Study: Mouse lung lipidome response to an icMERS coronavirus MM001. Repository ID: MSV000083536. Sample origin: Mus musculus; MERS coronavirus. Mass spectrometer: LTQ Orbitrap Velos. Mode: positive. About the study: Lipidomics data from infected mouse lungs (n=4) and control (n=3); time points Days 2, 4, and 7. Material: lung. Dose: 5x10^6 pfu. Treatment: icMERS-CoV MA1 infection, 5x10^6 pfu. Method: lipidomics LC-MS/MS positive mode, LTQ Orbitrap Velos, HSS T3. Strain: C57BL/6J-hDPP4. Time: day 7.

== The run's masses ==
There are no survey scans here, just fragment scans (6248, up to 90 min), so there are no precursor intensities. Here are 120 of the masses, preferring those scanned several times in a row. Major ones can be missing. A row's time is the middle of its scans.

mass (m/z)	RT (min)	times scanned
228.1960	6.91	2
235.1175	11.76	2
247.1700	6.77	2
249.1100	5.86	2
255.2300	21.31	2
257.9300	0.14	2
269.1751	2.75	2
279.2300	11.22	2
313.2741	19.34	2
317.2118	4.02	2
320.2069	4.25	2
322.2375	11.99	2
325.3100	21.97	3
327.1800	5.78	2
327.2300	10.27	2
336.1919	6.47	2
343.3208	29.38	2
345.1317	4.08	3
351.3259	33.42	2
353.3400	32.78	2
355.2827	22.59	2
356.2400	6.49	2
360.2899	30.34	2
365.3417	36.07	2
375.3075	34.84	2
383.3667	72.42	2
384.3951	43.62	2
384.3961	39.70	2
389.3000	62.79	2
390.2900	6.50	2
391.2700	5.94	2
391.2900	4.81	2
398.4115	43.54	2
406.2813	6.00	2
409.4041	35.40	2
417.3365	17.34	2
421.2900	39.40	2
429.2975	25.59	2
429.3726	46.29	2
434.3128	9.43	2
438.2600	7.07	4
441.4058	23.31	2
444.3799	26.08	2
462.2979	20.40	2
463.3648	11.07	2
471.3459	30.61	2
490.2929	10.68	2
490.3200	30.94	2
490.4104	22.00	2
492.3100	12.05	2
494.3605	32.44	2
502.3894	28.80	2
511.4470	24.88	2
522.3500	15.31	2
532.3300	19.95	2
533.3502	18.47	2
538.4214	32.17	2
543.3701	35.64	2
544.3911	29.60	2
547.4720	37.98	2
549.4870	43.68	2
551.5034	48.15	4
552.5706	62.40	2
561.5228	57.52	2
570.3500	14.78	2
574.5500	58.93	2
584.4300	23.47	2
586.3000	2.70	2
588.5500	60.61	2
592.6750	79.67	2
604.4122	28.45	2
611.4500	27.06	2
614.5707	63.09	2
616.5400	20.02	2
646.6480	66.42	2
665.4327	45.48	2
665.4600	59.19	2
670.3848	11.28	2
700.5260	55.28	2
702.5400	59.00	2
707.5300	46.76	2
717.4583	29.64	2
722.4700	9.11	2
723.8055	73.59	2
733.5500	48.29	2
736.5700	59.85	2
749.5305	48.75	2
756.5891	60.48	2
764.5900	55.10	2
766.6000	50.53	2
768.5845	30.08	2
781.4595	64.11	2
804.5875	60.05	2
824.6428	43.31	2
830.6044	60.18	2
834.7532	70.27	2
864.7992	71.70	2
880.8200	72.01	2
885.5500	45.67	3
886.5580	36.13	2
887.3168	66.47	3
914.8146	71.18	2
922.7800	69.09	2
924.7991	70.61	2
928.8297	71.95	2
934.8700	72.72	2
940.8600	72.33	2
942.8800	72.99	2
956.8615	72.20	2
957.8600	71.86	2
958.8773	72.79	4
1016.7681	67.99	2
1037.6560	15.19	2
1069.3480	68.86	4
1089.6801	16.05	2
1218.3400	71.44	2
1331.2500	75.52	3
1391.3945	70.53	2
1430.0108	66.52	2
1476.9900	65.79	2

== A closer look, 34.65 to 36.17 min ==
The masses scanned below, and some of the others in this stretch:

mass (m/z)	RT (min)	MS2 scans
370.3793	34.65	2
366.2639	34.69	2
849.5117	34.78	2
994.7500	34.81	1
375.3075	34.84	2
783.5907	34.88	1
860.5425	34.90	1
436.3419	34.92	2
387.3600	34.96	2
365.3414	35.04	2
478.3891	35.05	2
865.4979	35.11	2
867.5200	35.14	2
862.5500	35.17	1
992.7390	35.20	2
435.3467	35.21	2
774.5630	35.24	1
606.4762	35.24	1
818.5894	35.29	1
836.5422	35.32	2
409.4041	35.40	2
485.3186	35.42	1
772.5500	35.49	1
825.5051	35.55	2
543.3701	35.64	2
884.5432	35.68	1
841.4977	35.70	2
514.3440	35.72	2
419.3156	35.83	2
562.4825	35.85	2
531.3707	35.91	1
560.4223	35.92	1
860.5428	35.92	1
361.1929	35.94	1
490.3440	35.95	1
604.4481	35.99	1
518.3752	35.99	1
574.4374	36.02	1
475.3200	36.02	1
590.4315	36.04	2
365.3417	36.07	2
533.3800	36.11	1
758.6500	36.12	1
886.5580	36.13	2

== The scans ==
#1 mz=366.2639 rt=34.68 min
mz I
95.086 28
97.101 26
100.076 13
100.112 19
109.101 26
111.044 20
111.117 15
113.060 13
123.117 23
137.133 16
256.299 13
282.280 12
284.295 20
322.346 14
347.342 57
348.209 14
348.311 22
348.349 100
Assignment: Low-mass fragments fit 137.133 C10H17+, 123.117 C9H15+, 111.117 C8H15+, 109.101 C8H13+, 100.112 C6H14N+, 97.101 C7H13+, 95.086 C7H11+. No confident formula. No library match.

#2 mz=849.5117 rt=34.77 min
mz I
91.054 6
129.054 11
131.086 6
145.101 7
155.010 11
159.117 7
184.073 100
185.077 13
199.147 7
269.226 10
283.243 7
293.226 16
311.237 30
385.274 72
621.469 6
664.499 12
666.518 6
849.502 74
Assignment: Low-mass fragments fit 159.117 C12H15+, 145.101 C11H13+, 131.086 C10H11+, 91.054 C7H7+. No confident formula. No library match.

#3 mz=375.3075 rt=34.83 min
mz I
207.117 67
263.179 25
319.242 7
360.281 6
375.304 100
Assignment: Tentative composition C28H39+. Estimated probability 0.75.
Annotated peaks: m/z 375.304 precursor; m/z 319.242 C24H31+; m/z 263.179 C20H23+; m/z 207.117 C16H15+

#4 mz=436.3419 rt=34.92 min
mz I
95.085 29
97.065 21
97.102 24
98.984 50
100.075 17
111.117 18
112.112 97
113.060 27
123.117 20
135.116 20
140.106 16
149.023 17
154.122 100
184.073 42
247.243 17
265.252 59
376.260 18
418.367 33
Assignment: Tentative formulas, best first: C26H46NO4+ 0.57. If C26H46NO4+: assigned product ions: 265.252 C18H33O+, 247.243 C18H31+, 154.122 C9H16NO+, 149.023 C8H5O3+, 140.106 C8H14NO+, 123.117 C9H15+, 113.060 C6H9O2+, 112.112 C7H14N+, 111.117 C8H15+, 100.075 C5H10NO+, 97.102 C7H13+, 97.065 C6H9O+, 95.085 C7H11+. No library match.

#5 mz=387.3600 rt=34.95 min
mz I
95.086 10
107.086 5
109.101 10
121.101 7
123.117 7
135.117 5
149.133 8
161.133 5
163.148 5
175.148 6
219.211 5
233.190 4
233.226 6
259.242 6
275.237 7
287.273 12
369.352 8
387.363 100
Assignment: Composition C27H47O+; not identified further. Estimated probability 1.00. Likely class: Steroids and steroid derivatives.
Annotated peaks: m/z 387.363 precursor; m/z 369.352 C27H45+; m/z 287.273 C21H35+; m/z 275.237 C19H31O+; m/z 259.242 C19H31+; m/z 233.226 C17H29+; m/z 233.190 C16H25O+; m/z 219.211 C16H27+; m/z 175.148 C13H19+; m/z 163.148 C12H19+; m/z 161.133 C12H17+; m/z 149.133 C11H17+; m/z 135.117 C10H15+; m/z 123.117 C9H15+; m/z 121.101 C9H13+; m/z 109.101 C8H13+; m/z 107.086 C8H11+; m/z 95.086 C7H11+

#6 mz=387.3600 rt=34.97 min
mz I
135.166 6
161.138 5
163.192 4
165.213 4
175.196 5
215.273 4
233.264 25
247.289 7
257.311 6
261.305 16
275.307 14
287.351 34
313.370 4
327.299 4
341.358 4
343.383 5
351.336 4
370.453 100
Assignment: Composition C27H47O+; not identified further. A better scan would help confirm this. Some main peaks are unassigned, so the spectrum may be mixed.

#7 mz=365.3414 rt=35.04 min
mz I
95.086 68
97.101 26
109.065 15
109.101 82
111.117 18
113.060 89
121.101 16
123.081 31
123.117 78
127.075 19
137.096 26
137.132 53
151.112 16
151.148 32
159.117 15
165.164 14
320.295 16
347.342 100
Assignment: Likely formula C24H44O2 ([M+H]+, ion C24H45O2+). Estimated probability 0.89.
Annotated peaks: m/z 165.164 C12H21+; m/z 159.117 C12H15+; m/z 151.148 C11H19+; m/z 151.112 C10H15O+; m/z 137.132 C10H17+; m/z 137.096 C9H13O+; m/z 127.075 C7H11O2+; m/z 123.117 C9H15+; m/z 123.081 C8H11O+; m/z 121.101 C9H13+; m/z 113.060 C6H9O2+; m/z 111.117 C8H15+; m/z 109.101 C8H13+; m/z 109.065 C7H9O+; m/z 97.101 C7H13+; m/z 95.086 C7H11+

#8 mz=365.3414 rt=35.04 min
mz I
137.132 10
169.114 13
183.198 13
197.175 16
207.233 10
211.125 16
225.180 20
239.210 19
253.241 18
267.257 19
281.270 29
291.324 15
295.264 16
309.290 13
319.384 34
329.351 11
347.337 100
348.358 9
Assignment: Tentative composition C24H45O2+. Some main peaks are unassigned, so the spectrum may be mixed.

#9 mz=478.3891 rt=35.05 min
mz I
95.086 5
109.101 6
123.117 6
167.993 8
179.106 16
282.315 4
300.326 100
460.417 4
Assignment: Tentative composition C29H52NO4+. Estimated probability 0.68.
Annotated peaks: m/z 300.326 C19H42NO+; m/z 179.106 C11H15O2+; m/z 123.117 C9H15+; m/z 109.101 C8H13+; m/z 95.086 C7H11+

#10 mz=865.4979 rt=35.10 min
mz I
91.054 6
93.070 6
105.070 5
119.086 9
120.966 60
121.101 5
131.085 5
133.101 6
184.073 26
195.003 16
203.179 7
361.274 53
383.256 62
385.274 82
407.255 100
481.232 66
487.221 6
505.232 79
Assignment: Tentative composition C48H75NaO10P+.
Annotated peaks: m/z 487.221 C25H37NaO6P+; m/z 203.179 C15H23+; m/z 195.003 C3H9NaO6P+; m/z 133.101 C10H13+; m/z 131.085 C10H11+; m/z 121.101 C9H13+; m/z 119.086 C9H11+; m/z 105.070 C8H9+; m/z 93.070 C7H9+; m/z 91.054 C7H7+

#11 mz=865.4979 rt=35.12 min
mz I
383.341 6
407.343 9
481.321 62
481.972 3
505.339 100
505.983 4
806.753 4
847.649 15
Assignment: Composition C48H75NaO10P+; not identified further. A better scan would help confirm this.

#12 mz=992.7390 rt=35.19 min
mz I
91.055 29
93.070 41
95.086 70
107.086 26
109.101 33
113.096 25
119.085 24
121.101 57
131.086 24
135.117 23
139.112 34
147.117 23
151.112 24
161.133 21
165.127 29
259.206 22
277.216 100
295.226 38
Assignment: Tentative composition C57H102NO12+.
Annotated peaks: m/z 295.226 C18H31O3+; m/z 277.216 C18H29O2+; m/z 259.206 C18H27O+; m/z 165.127 C11H17O+; m/z 161.133 C12H17+; m/z 151.112 C10H15O+; m/z 147.117 C11H15+; m/z 139.112 C9H15O+; m/z 135.117 C10H15+; m/z 131.086 C10H11+; m/z 121.101 C9H13+; m/z 119.085 C9H11+; m/z 113.096 C7H13O+; m/z 109.101 C8H13+; m/z 107.086 C8H11+; m/z 95.086 C7H11+; m/z 93.070 C7H9+; m/z 91.055 C7H7+

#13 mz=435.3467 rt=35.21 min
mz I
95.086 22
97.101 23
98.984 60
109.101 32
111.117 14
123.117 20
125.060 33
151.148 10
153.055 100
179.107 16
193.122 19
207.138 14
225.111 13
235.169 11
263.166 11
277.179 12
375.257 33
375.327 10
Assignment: Precursor loses C2H4O2 to 375.327. Low-mass fragments fit 151.148 C11H19+, 123.117 C9H15+, 111.117 C8H15+, 109.101 C8H13+, 97.101 C7H13+, 95.086 C7H11+. No confident formula. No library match.

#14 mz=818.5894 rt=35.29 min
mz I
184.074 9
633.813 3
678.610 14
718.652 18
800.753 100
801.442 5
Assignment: Tentative composition C44H85NO10P+. Some main peaks are unassigned, so the spectrum may be mixed.

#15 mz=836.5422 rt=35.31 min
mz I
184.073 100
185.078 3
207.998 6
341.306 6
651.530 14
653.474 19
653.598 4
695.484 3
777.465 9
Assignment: Tentatively CCCc1oc(CCCCCCCCC(=O)OCC(COP(=O)([O-])OCC[N+](C)(C)C)OC(=O)CCCC=CCC=CCC=CCC=CCCCCCO)c(C)c1C or a related isomer (C46H78NO10P, [M+H]+). Estimated probability 0.51. Likely class: Glycerophospholipids.
Annotated peaks: m/z 777.465 C43H70O10P+; m/z 341.306 C21H41O3+; m/z 184.073 C5H15NO4P+

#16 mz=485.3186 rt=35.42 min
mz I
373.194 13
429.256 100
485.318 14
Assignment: Tentative composition C30H46O3P+. Estimated probability 0.60. Likely class: Benzene and substituted derivatives.
Annotated peaks: m/z 485.318 precursor; m/z 429.256 C26H38O3P+; m/z 373.194 C22H30O3P+

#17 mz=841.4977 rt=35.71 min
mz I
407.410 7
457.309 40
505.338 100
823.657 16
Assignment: Tentative composition C46H75NaO10P+. A better scan would help confirm this.

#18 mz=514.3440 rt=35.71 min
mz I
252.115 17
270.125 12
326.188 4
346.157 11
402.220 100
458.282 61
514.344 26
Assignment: Precursor loses C4H8 to 458.282. Tentative formulas, best first: C31H49NO3P+ 0.14. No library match.

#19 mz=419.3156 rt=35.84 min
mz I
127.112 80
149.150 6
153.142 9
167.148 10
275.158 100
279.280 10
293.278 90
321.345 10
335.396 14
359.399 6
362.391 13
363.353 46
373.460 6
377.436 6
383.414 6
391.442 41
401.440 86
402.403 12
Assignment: Tentative composition C26H43O4+. A better scan would help confirm this. Some main peaks are unassigned, so the spectrum may be mixed.

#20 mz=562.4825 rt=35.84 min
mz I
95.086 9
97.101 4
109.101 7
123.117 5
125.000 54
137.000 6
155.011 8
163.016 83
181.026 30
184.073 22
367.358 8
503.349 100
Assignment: Low-mass fragments fit 109.101 C8H13+, 95.086 C7H11+. No confident formula. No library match.

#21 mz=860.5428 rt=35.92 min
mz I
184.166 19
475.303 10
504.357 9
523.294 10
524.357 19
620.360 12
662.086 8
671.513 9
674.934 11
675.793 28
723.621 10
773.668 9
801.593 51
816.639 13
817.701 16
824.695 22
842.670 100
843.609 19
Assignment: Tentative composition C48H79NO10P+. Some main peaks are unassigned, so the spectrum may be mixed.

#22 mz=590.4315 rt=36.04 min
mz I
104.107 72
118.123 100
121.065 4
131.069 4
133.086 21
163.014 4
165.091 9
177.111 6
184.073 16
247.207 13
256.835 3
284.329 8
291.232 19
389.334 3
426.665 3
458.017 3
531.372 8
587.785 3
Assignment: Low-mass fragments fit 118.123 C6H16NO+, 104.107 C5H14NO+. Possible markers: 104.107 (choline). No confident formula. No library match.

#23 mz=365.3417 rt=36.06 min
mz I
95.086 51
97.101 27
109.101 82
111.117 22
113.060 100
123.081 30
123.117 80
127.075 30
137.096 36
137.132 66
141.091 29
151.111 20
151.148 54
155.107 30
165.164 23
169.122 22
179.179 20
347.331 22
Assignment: Composition C24H45O2+; not identified further. Estimated probability 0.96.
Annotated peaks: m/z 347.331 C24H43O+; m/z 179.179 C13H23+; m/z 169.122 C10H17O2+; m/z 165.164 C12H21+; m/z 155.107 C9H15O2+; m/z 151.148 C11H19+; m/z 151.111 C10H15O+; m/z 141.091 C8H13O2+; m/z 137.132 C10H17+; m/z 137.096 C9H13O+; m/z 127.075 C7H11O2+; m/z 123.117 C9H15+; m/z 123.081 C8H11O+; m/z 113.060 C6H9O2+; m/z 111.117 C8H15+; m/z 109.101 C8H13+; m/z 97.101 C7H13+; m/z 95.086 C7H11+

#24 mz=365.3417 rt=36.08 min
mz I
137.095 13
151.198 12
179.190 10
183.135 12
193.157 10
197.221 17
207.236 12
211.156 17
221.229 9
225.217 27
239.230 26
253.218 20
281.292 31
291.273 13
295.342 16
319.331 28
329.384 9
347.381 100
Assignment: Composition C24H45O2+; not identified further. A better scan would help confirm this. Some main peaks are unassigned, so the spectrum may be mixed.

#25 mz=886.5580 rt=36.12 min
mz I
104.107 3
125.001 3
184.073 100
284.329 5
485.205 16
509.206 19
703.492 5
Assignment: Likely the lipid PC 42:10;O2 (C50H80NO10P, [M+H]+). Estimated probability 0.73.
Annotated peaks: m/z 284.329 C19H42N+; m/z 184.073 C5H15NO4P+

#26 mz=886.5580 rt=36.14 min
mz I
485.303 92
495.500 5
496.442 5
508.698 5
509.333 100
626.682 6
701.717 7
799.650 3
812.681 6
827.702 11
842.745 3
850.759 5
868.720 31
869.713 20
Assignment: Tentative composition C50H81NO10P+. A better scan would help confirm this.

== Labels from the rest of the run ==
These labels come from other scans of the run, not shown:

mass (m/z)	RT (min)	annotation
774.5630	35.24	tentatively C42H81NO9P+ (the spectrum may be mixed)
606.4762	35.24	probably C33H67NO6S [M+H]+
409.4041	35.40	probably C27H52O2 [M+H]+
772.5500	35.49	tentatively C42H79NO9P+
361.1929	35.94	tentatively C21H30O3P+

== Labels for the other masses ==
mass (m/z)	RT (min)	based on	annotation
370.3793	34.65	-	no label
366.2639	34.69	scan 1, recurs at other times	no label (perhaps background, or a peak's tail)
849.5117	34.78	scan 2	no label
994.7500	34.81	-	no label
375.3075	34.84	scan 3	tentatively C28H39+
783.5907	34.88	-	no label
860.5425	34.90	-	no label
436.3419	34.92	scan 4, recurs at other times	no label (perhaps background, or a peak's tail)
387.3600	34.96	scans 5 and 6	C27H47O+
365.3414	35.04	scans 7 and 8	probably C24H44O2 [M+H]+
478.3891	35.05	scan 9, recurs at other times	tentatively C29H52NO4+ (perhaps background, or a peak's tail)
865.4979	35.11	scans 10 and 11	tentatively C48H75NaO10P+
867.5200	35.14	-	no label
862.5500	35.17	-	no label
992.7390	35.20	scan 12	tentatively C57H102NO12+
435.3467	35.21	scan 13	no label
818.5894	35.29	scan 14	tentatively C44H85NO10P+ (the spectrum may be mixed)
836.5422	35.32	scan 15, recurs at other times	tentatively CCCc1oc(CCCCCCCCC(=O)OCC(COP(=O)([O-])OCC[N+](C)(C)C)OC(=O)CCCC=CCC=CCC=CCC=CCCCCCO)c(C)c1C or an isomer, C46H78NO10P [M+H]+ (perhaps background, or a peak's tail)
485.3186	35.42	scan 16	tentatively C30H46O3P+
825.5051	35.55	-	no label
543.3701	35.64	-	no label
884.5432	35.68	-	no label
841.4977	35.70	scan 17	tentatively C46H75NaO10P+
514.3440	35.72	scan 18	no label
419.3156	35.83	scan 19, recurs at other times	tentatively C26H43O4+ (the spectrum may be mixed) (perhaps background, or a peak's tail)
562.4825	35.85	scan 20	no label
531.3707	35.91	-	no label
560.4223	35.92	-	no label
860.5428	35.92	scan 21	tentatively C48H79NO10P+ (the spectrum may be mixed)
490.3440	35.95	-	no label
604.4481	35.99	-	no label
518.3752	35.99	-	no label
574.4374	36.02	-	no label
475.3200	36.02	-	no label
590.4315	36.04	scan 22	no label
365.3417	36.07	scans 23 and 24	C24H45O2+
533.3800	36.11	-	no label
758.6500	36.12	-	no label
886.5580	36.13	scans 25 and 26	likely PC 42:10;O2, C50H80NO10P [M+H]+